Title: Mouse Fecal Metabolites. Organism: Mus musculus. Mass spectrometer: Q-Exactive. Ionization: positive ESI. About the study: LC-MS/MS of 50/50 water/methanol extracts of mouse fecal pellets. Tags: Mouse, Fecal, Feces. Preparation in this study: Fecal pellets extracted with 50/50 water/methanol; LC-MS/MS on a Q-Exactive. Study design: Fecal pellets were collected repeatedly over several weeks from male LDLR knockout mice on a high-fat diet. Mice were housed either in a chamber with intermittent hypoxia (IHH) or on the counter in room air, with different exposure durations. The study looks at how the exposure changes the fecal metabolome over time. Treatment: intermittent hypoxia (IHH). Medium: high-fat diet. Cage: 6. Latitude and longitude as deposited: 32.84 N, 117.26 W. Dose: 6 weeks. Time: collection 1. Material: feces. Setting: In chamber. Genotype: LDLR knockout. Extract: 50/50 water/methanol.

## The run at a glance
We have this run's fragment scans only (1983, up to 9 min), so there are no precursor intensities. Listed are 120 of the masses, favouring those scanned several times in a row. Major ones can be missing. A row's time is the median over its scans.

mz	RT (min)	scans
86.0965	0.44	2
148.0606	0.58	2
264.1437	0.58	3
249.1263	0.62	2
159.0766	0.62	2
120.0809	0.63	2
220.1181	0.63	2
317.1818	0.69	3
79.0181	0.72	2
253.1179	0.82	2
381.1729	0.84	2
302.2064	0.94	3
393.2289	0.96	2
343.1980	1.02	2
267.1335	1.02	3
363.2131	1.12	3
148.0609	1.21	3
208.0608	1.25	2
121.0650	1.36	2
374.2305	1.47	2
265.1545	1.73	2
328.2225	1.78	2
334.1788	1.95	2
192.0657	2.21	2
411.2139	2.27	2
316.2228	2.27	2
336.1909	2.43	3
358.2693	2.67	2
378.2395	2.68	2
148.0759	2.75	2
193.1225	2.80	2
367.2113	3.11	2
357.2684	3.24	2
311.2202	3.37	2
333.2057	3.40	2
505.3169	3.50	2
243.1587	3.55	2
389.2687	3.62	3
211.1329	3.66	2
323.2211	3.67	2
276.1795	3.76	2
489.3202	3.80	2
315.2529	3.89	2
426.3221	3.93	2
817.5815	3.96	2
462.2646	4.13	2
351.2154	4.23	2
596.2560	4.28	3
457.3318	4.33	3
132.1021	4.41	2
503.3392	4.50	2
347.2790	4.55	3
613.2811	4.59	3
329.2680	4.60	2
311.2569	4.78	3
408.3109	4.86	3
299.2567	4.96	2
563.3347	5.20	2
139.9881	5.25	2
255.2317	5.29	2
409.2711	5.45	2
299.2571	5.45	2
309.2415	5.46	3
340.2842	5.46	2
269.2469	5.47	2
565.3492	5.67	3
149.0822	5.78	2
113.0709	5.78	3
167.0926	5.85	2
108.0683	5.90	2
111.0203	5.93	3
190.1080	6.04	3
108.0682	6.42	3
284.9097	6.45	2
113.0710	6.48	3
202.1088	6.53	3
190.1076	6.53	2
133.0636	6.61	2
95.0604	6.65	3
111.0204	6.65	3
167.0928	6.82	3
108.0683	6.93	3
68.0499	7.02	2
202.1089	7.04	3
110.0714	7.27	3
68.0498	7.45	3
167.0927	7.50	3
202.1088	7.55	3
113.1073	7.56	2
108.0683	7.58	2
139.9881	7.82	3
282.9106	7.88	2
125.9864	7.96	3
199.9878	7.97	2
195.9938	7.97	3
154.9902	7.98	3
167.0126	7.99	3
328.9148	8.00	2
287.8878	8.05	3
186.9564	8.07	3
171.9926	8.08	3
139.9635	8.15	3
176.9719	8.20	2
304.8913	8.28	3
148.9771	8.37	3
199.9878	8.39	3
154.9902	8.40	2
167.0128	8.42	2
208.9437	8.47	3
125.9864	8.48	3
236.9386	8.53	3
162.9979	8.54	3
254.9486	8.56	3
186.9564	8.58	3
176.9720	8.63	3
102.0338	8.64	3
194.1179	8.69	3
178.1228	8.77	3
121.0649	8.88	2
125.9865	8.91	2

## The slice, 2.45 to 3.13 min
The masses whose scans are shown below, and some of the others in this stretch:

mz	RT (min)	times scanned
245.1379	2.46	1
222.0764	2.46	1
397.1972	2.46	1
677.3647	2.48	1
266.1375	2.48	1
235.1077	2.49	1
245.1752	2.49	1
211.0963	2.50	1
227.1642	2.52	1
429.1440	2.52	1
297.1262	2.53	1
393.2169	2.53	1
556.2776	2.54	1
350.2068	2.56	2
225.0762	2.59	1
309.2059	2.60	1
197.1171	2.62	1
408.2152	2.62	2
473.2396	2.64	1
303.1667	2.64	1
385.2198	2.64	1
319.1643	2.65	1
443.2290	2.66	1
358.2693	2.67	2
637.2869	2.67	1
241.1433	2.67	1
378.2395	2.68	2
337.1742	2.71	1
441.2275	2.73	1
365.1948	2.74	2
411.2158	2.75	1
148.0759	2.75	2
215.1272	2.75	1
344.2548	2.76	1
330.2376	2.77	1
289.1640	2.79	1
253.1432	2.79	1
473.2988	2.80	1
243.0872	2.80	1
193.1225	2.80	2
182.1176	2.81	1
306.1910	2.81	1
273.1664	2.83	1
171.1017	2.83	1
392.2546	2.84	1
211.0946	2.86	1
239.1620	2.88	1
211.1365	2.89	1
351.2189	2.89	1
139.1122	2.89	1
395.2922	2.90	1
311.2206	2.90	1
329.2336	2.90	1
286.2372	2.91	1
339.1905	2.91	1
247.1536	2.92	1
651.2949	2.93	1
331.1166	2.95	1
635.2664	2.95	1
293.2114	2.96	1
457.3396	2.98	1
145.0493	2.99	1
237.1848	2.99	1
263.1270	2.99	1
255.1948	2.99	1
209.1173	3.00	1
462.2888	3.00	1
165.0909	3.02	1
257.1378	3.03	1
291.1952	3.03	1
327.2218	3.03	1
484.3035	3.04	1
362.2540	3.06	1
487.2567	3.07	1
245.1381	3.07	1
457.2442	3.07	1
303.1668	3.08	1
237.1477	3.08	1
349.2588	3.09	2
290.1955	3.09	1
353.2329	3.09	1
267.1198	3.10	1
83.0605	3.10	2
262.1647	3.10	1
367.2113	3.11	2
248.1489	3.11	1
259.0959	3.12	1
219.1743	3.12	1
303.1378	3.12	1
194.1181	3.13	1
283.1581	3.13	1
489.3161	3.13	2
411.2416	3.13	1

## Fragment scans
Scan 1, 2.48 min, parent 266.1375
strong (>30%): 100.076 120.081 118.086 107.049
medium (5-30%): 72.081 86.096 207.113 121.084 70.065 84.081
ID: The ion is C14H20NO4+. Confidence 1.00.
Peak formulas, by exact mass:
  70.065 C4H8N+
  72.081 C4H10N+
  84.081 C5H10N+
  86.096 C5H12N+
  100.076 C5H10NO+
  107.049 C7H7O+
  118.086 C5H12NO2+
  120.081 C8H10N+

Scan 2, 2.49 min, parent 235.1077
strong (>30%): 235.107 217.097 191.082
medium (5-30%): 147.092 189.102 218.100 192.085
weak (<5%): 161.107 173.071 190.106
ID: The ion is C12H15N2O3+. Confidence 1.00.
Peak formulas, by exact mass:
  147.092 C9H11N2+ loss of C3H4O3
  161.107 C10H13N2+ loss of C2H2O3
  189.102 C11H13N2O+ loss of CH2O2
  191.082 C10H11N2O2+ loss of C2H4O
  217.097 C12H13N2O2+ loss of H2O
  235.107 precursor

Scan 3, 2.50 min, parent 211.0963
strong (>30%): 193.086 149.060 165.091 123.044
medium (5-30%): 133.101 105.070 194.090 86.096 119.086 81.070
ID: Formula C11H14O4 ([M+H]+), rings plus double bonds: 5. No structure assigned.
Peak formulas, by exact mass:
  81.070 C6H9+
  105.070 C8H9+
  119.086 C9H11+ loss of C2H4O4
  123.044 C7H7O2+ loss of C4H8O2
  133.101 C10H13+ loss of CH2O4
  149.060 C9H9O2+ loss of C2H6O2
  165.091 C10H13O2+ loss of CH2O2
  193.086 C11H13O3+ loss of H2O

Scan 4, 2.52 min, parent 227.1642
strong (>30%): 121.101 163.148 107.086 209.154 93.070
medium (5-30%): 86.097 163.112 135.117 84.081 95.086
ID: Formula only (level 4): ion C13H23O3+; adduct uncertain.
Peak formulas, by exact mass:
  93.070 C7H9+
  95.086 C7H11+
  107.086 C8H11+
  135.117 C10H15+ loss of C3H8O3
  163.112 C11H15O+
  163.148 C12H19+ loss of CH2O2 + H2O
  209.154 C13H21O2+ loss of H2O

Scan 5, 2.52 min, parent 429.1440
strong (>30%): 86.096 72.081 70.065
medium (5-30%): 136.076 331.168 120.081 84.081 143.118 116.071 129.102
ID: Tentative composition C15H30N2O8PS+. Confidence 0.68.
Peak formulas, by exact mass:
  70.065 C4H8N+
  72.081 C4H10N+
  84.081 C5H10N+
  86.096 C5H12N+
  116.071 C5H10NO2+
  120.081 C8H10N+
  129.102 C6H13N2O+
  136.076 C8H10NO+
  143.118 C7H15N2O+
  331.168 C15H27N2O4S+ loss of H3PO4
Possible structures for C15H29N2O8PS [M+H]+ (probability):
  0.23 butanoyl-4'-phosphopantetheine, CCCC(=O)SCCNC(=O)CCNC(=O)C(O)C(C)(C)COP(=O)(O)O
  0.77 none of these

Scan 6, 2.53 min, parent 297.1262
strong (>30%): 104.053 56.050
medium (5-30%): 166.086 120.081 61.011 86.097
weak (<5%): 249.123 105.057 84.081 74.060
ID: Putatively H-Met-Phe-OH (C14H20N2O3S, [M+H]+): CSCCC(N)C(=O)NC(Cc1ccccc1)C(=O)O.
Peak formulas, by exact mass:
  56.050 C3H6N+
  61.011 C2H5S+
  74.060 C3H8NO+
  84.081 C5H10N+
  86.097 C5H12N+
  104.053 C4H10NS+
  120.081 C8H10N+ phenylalanine immonium
  166.086 C9H12NO2+
  249.123 C13H17N2O3+ loss of CH4S

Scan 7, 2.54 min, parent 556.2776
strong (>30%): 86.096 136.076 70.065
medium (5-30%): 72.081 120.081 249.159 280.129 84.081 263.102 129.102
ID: The ion is C28H38N5O7+. Confidence 0.98. Likely class: Polypeptides.
Peak formulas, by exact mass:
  70.065 C4H8N+
  72.081 C4H10N+
  84.081 C5H10N+
  86.096 C5H12N+
  120.081 C8H10N+
  129.102 C6H13N2O+
  136.076 C8H10NO+
  249.159 C14H21N2O2+
  263.102 C13H15N2O4+
  280.129 C13H18N3O4+

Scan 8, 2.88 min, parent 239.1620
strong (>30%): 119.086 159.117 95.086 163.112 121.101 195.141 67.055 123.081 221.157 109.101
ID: No confident formula. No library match.

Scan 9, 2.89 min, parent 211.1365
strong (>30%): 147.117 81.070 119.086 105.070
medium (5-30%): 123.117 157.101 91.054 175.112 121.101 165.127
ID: Fragments with one fitting formula: 157.101 C12H13+. No confident formula. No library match.

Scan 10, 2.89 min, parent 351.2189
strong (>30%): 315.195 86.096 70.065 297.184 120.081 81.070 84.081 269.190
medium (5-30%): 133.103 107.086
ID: Fragments with one fitting formula: 120.081 C8H10N+, 107.086 C8H11+, 86.096 C5H12N+, 84.081 C5H10N+, 81.070 C6H9+, 70.065 C4H8N+. Commonly read as 120.081 (phenylalanine immonium), 86.096 (leucine or isoleucine immonium), 84.081 (lysine or pipecolate immonium), though other structures fit. No confident formula. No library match.

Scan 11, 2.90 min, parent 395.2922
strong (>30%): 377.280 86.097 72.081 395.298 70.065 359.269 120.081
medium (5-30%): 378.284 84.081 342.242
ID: Losses from the precursor: H2O to 377.280, 2 H2O to 359.269. Fragments with one fitting formula: 120.081 C8H10N+, 86.097 C5H12N+, 84.081 C5H10N+, 72.081 C4H10N+, 70.065 C4H8N+. Commonly read as 120.081 (phenylalanine immonium), 86.097 (leucine or isoleucine immonium), 84.081 (lysine or pipecolate immonium), though other structures fit. Tentative formulas, best first: C22H39N2O4+ 0.31. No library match.

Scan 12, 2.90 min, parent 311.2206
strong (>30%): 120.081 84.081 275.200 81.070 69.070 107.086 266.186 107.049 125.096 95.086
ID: Losses from the precursor: 2 H2O to 275.200. Fragments with one fitting formula: 120.081 C8H10N+, 107.086 C8H11+, 95.086 C7H11+, 84.081 C5H10N+, 81.070 C6H9+, 69.070 C5H9+. Commonly read as 120.081 (phenylalanine immonium), 84.081 (lysine or pipecolate immonium), though other structures fit. No confident formula. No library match.

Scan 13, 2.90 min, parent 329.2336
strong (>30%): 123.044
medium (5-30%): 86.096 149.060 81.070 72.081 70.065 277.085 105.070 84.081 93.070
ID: Fragments with one fitting formula: 105.070 C8H9+, 93.070 C7H9+, 86.096 C5H12N+, 84.081 C5H10N+, 81.070 C6H9+, 72.081 C4H10N+, 70.065 C4H8N+. Commonly read as 86.096 (leucine or isoleucine immonium), though other structures fit. No confident formula. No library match.

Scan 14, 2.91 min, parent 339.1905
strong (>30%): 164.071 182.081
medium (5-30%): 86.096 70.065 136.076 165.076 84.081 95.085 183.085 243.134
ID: Fragments with one fitting formula: 95.085 C7H11+, 86.096 C5H12N+, 84.081 C5H10N+, 70.065 C4H8N+. Commonly read as 86.096 (leucine or isoleucine immonium), though other structures fit. Tentative formulas, best first: C17H27N2O5+ 0.38. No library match.

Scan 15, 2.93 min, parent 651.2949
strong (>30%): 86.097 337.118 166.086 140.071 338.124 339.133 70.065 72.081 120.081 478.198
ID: Fragments with one fitting formula: 120.081 C8H10N+, 86.097 C5H12N+, 72.081 C4H10N+, 70.065 C4H8N+. Commonly read as 120.081 (phenylalanine immonium), 86.097 (leucine or isoleucine immonium), 70.065 (proline immonium), though other structures fit. No confident formula. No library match.

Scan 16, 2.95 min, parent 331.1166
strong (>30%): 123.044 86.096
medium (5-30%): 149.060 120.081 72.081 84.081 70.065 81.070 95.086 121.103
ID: Fragments with one fitting formula: 120.081 C8H10N+, 95.086 C7H11+, 86.096 C5H12N+, 84.081 C5H10N+, 81.070 C6H9+, 72.081 C4H10N+, 70.065 C4H8N+. Commonly read as 120.081 (phenylalanine immonium), 86.096 (leucine or isoleucine immonium), though other structures fit. No confident formula. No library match.

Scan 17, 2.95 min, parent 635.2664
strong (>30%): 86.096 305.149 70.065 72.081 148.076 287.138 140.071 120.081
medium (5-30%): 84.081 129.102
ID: Tentative composition C26H48N2NaO10S2+. This ion alone may not settle the call. Confidence 0.66.
Peak formulas, by exact mass:
  70.065 C4H8N+
  72.081 C4H10N+
  84.081 C5H10N+
  86.096 C5H12N+
  120.081 C8H10N+
  129.102 C6H13N2O+
  140.071 C7H10NO2+
  148.076 C9H10NO+

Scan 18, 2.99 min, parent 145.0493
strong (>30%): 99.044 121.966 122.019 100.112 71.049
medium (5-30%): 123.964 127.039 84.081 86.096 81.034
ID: Losses from the precursor: H2O to 127.039, CH2O2 to 99.044, CH2O2 + H2O to 81.034, C2H2O3 to 71.049. No confident formula. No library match.

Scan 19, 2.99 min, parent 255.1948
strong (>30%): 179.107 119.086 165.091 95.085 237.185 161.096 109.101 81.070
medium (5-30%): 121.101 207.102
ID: Losses from the precursor: H2O to 237.185. Fragments with one fitting formula: 109.101 C8H13+, 95.085 C7H11+, 81.070 C6H9+. No confident formula. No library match.

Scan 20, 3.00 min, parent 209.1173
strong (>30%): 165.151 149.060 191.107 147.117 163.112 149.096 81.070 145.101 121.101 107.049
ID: Losses from the precursor: H2O to 191.107, CH2O2 to 163.112, C2H4O2 to 149.096, CH2O2 + H2O to 145.101. Fragments with one fitting formula: 147.117 C11H15+, 145.101 C11H13+, 81.070 C6H9+. No confident formula. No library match.

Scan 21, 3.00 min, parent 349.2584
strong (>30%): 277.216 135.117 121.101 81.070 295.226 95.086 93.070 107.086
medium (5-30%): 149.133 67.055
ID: Losses from the precursor: 3 H2O to 295.226. Fragments with one fitting formula: 149.133 C11H17+, 135.117 C10H15+, 107.086 C8H11+, 95.086 C7H11+, 93.070 C7H9+, 81.070 C6H9+, 67.055 C5H7+. No confident formula. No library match.

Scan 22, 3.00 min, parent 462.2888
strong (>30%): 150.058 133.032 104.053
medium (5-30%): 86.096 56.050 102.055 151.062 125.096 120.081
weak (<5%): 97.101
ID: Tentative composition C23H44NO6S+. Confidence 0.72.
Peak formulas, by exact mass:
  56.050 C3H6N+
  86.096 C5H12N+
  97.101 C7H13+
  102.055 C4H8NO2+
  104.053 C4H10NS+
  120.081 C8H10N+
  125.096 C8H13O+
  133.032 C5H9O2S+
  150.058 C5H12NO2S+

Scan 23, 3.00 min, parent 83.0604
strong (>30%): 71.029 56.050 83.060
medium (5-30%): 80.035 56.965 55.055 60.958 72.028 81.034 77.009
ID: The ion is C4H7N2+. This scan alone may not settle the call. Some main peaks are unassigned, so the spectrum may be mixed.

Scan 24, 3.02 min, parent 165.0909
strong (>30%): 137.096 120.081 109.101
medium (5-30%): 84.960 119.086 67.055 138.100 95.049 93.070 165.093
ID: Losses from the precursor: CO to 137.096, CH2O2 to 119.086. Fragments with one fitting formula: 120.081 C8H10N+, 119.086 C9H11+, 109.101 C8H13+, 93.070 C7H9+, 67.055 C5H7+. Commonly read as 120.081 (phenylalanine immonium), though other structures fit. No confident formula. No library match.

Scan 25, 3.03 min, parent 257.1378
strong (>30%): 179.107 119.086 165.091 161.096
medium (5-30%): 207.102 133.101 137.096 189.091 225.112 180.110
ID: Losses from the precursor: CH4O to 225.112. Fragments with one fitting formula: 133.101 C10H13+, 119.086 C9H11+. No confident formula. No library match.

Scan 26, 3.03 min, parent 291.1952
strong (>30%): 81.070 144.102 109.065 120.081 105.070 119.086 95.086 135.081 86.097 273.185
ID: Losses from the precursor: H2O to 273.185. Fragments with one fitting formula: 119.086 C9H11+, 105.070 C8H9+, 95.086 C7H11+, 86.097 C5H12N+, 81.070 C6H9+. Commonly read as 86.097 (leucine or isoleucine immonium), though other structures fit. No confident formula. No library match.

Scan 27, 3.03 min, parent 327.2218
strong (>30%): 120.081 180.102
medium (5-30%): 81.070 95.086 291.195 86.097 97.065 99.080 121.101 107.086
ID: Fragments with one fitting formula: 120.081 C8H10N+, 107.086 C8H11+, 95.086 C7H11+, 86.097 C5H12N+, 81.070 C6H9+. Commonly read as 120.081 (phenylalanine immonium), though other structures fit. No confident formula. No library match.

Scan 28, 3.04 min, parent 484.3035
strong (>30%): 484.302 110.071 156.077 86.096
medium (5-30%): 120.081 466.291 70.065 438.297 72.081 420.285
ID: Tentative composition C24H42N3O7+. This scan alone may not settle the call. Confidence 0.55.
Peak formulas, by exact mass:
  70.065 C4H8N+
  72.081 C4H10N+
  86.096 C5H12N+
  110.071 C5H8N3+
  120.081 C8H10N+
  156.077 C6H10N3O2+
  420.285 C23H38N3O4+ loss of CH2O2 + H2O
  438.297 C23H40N3O5+ loss of CH2O2
  466.291 C24H40N3O6+ loss of H2O
  484.302 precursor

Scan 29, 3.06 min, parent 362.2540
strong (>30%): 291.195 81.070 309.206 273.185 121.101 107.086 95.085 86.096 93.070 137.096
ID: Tentative composition C18H36NO6+. Confidence 0.55.
Peak formulas, by exact mass:
  81.070 C6H9+
  93.070 C7H9+
  95.085 C7H11+
  107.086 C8H11+
  137.096 C9H13O+
  273.185 C18H25O2+
  291.195 C18H27O3+
  309.206 C18H29O4+ loss of 2 H2O + NH3

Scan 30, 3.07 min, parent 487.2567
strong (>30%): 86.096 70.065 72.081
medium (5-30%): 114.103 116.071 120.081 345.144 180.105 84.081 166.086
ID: Fragments with one fitting formula: 120.081 C8H10N+, 116.071 C5H10NO2+, 86.096 C5H12N+, 84.081 C5H10N+, 72.081 C4H10N+, 70.065 C4H8N+. Commonly read as 120.081 (phenylalanine immonium), 86.096 (leucine or isoleucine immonium), 84.081 (lysine or pipecolate immonium), though other structures fit. No confident formula. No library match.

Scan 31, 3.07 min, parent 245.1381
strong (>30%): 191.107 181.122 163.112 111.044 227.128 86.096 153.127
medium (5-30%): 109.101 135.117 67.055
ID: Losses from the precursor: H2O to 227.128, 3 H2O to 191.107, CH2O2 + H2O to 181.122. Fragments with one fitting formula: 135.117 C10H15+, 109.101 C8H13+, 86.096 C5H12N+, 67.055 C5H7+. Commonly read as 86.096 (leucine or isoleucine immonium), though other structures fit. Tentative formulas, best first: C13H17N4O+ 0.10. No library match.

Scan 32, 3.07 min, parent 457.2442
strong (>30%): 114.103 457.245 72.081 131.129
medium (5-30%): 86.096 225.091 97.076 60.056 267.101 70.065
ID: Fragments with one fitting formula: 131.129 C5H15N4+, 97.076 C5H9N2+, 86.096 C5H12N+, 72.081 C4H10N+, 70.065 C4H8N+. Commonly read as 86.096 (leucine or isoleucine immonium), though other structures fit. Tentative formulas, best first: C24H33N4O5+ 0.38. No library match.

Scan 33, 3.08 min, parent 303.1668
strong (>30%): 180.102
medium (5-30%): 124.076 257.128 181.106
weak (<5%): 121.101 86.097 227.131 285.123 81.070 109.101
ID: Likely formula C17H22N2O3 ([M+H]+, ion C17H23N2O3+). Confidence 0.71.
Peak formulas, by exact mass:
  86.097 C5H12N+
  124.076 C7H10NO+
  180.102 C10H14NO2+
  257.128 C15H17N2O2+ loss of C2H6O

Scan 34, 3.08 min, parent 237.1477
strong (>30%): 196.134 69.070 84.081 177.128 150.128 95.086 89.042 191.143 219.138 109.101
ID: Losses from the precursor: H2O to 219.138, CH2O2 to 191.143, C2H4O2 to 177.128. Fragments with one fitting formula: 109.101 C8H13+, 95.086 C7H11+, 84.081 C5H10N+, 69.070 C5H9+. Commonly read as 84.081 (lysine or pipecolate immonium), though other structures fit. No confident formula. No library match.

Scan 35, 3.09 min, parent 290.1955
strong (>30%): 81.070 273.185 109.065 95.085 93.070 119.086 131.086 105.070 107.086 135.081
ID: Tentative composition C14H28NO5+. This scan alone may not settle the call. Confidence 0.87.
Peak formulas, by exact mass:
  81.070 C6H9+
  93.070 C7H9+
  95.085 C7H11+
  105.070 C8H9+
  107.086 C8H11+
  109.065 C7H9O+
  119.086 C9H11+
  131.086 C10H11+
  135.081 C9H11O+

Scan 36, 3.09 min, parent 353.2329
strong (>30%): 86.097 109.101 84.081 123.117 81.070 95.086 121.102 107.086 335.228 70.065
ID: Fragments with one fitting formula: 123.117 C9H15+, 109.101 C8H13+, 107.086 C8H11+, 95.086 C7H11+, 86.097 C5H12N+, 84.081 C5H10N+, 81.070 C6H9+, 70.065 C4H8N+. Commonly read as 86.097 (leucine or isoleucine immonium), 84.081 (lysine or pipecolate immonium), 70.065 (proline immonium), though other structures fit. Tentative formulas, best first: C21H29N4O+ 0.12. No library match.

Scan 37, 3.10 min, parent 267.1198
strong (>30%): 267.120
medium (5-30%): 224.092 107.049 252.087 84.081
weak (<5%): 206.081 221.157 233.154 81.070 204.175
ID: Fragments with one fitting formula: 84.081 C5H10N+, 81.070 C6H9+. Commonly read as 84.081 (lysine or pipecolate immonium), though other structures fit. No confident formula. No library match.

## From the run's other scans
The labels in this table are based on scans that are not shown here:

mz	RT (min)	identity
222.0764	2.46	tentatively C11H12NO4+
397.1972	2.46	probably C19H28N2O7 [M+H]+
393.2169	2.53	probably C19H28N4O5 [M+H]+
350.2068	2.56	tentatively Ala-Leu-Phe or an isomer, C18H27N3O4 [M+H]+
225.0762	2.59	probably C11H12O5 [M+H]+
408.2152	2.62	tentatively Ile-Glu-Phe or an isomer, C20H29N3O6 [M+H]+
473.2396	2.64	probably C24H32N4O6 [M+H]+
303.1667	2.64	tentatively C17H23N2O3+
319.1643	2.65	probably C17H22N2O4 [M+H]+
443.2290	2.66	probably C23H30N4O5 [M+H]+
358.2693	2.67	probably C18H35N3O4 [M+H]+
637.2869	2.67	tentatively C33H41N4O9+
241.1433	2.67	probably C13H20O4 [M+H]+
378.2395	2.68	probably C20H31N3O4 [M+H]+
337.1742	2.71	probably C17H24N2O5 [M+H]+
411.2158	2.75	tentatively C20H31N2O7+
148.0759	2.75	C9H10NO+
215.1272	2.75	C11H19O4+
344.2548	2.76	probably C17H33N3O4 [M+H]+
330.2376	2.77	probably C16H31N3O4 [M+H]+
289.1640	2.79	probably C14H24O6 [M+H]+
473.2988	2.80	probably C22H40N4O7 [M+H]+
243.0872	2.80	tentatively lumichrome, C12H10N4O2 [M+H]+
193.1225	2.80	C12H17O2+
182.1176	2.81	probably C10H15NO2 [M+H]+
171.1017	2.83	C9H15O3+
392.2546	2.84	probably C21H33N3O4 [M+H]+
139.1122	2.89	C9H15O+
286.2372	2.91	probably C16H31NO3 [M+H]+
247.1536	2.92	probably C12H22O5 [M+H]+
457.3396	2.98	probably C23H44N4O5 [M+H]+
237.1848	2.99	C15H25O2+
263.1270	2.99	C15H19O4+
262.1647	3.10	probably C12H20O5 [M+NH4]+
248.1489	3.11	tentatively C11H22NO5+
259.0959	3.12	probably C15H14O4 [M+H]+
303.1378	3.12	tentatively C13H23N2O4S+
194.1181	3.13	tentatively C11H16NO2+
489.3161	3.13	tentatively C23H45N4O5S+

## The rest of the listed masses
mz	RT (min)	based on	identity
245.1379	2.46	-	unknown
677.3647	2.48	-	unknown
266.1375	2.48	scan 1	C14H20NO4+
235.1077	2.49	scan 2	C12H15N2O3+
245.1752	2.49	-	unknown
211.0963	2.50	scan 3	probably C11H14O4 [M+H]+
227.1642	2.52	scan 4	C13H23O3+
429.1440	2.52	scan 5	tentatively C15H30N2O8PS+
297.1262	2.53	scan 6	putatively H-Met-Phe-OH, C14H20N2O3S [M+H]+
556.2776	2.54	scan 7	C28H38N5O7+
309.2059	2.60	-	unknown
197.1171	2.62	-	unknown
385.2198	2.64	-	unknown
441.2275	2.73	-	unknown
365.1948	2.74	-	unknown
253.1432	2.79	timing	probably [M+H-2H2O]+ of the molecule that gives 289.1640 (C14H24O6)
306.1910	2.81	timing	probably [M+NH4]+ of the molecule that gives 289.1640 (C14H24O6)
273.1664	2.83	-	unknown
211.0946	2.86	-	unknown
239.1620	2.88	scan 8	unknown
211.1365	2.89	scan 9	unknown
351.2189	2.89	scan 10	unknown
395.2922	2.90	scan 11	unknown
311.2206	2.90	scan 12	unknown
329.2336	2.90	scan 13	unknown
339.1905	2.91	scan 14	unknown
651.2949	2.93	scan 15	unknown
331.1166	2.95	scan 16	unknown
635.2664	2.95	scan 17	tentatively C26H48N2NaO10S2+
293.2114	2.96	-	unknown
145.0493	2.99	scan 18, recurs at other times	unknown (perhaps background, or a peak's tail)
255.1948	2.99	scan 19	unknown
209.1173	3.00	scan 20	unknown
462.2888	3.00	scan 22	tentatively C23H44NO6S+
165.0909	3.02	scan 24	unknown
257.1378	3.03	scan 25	unknown
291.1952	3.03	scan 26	unknown
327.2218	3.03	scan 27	unknown
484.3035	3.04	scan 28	tentatively C24H42N3O7+
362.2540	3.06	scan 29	tentatively C18H36NO6+
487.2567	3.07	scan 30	unknown
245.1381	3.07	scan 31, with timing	probably [M+H]+ of the molecule that gives 262.1647 (C12H20O5)
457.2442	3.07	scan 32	unknown
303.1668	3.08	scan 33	probably C17H22N2O3 [M+H]+
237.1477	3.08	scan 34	unknown
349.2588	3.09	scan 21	unknown
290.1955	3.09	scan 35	tentatively C14H28NO5+
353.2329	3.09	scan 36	unknown
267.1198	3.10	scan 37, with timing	probably [M+Na]+ of the molecule that gives 262.1647 (C12H20O5)
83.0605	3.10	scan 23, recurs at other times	probably C4H7N2+ (the spectrum may be mixed) (perhaps background, or a peak's tail)
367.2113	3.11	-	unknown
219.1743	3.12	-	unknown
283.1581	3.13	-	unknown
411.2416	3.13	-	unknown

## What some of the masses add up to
- At 2.79 min, 3 masses probably come from one molecule, C14H24O6: 289.1640 [M+H]+, 306.1910 [M+NH4]+ and 253.1432 [M+H-2H2O]+.
- At 3.10 min, 3 masses probably come from one molecule, C12H20O5: 262.1647 [M+NH4]+, 245.1381 [M+H]+ and 267.1198 [M+Na]+.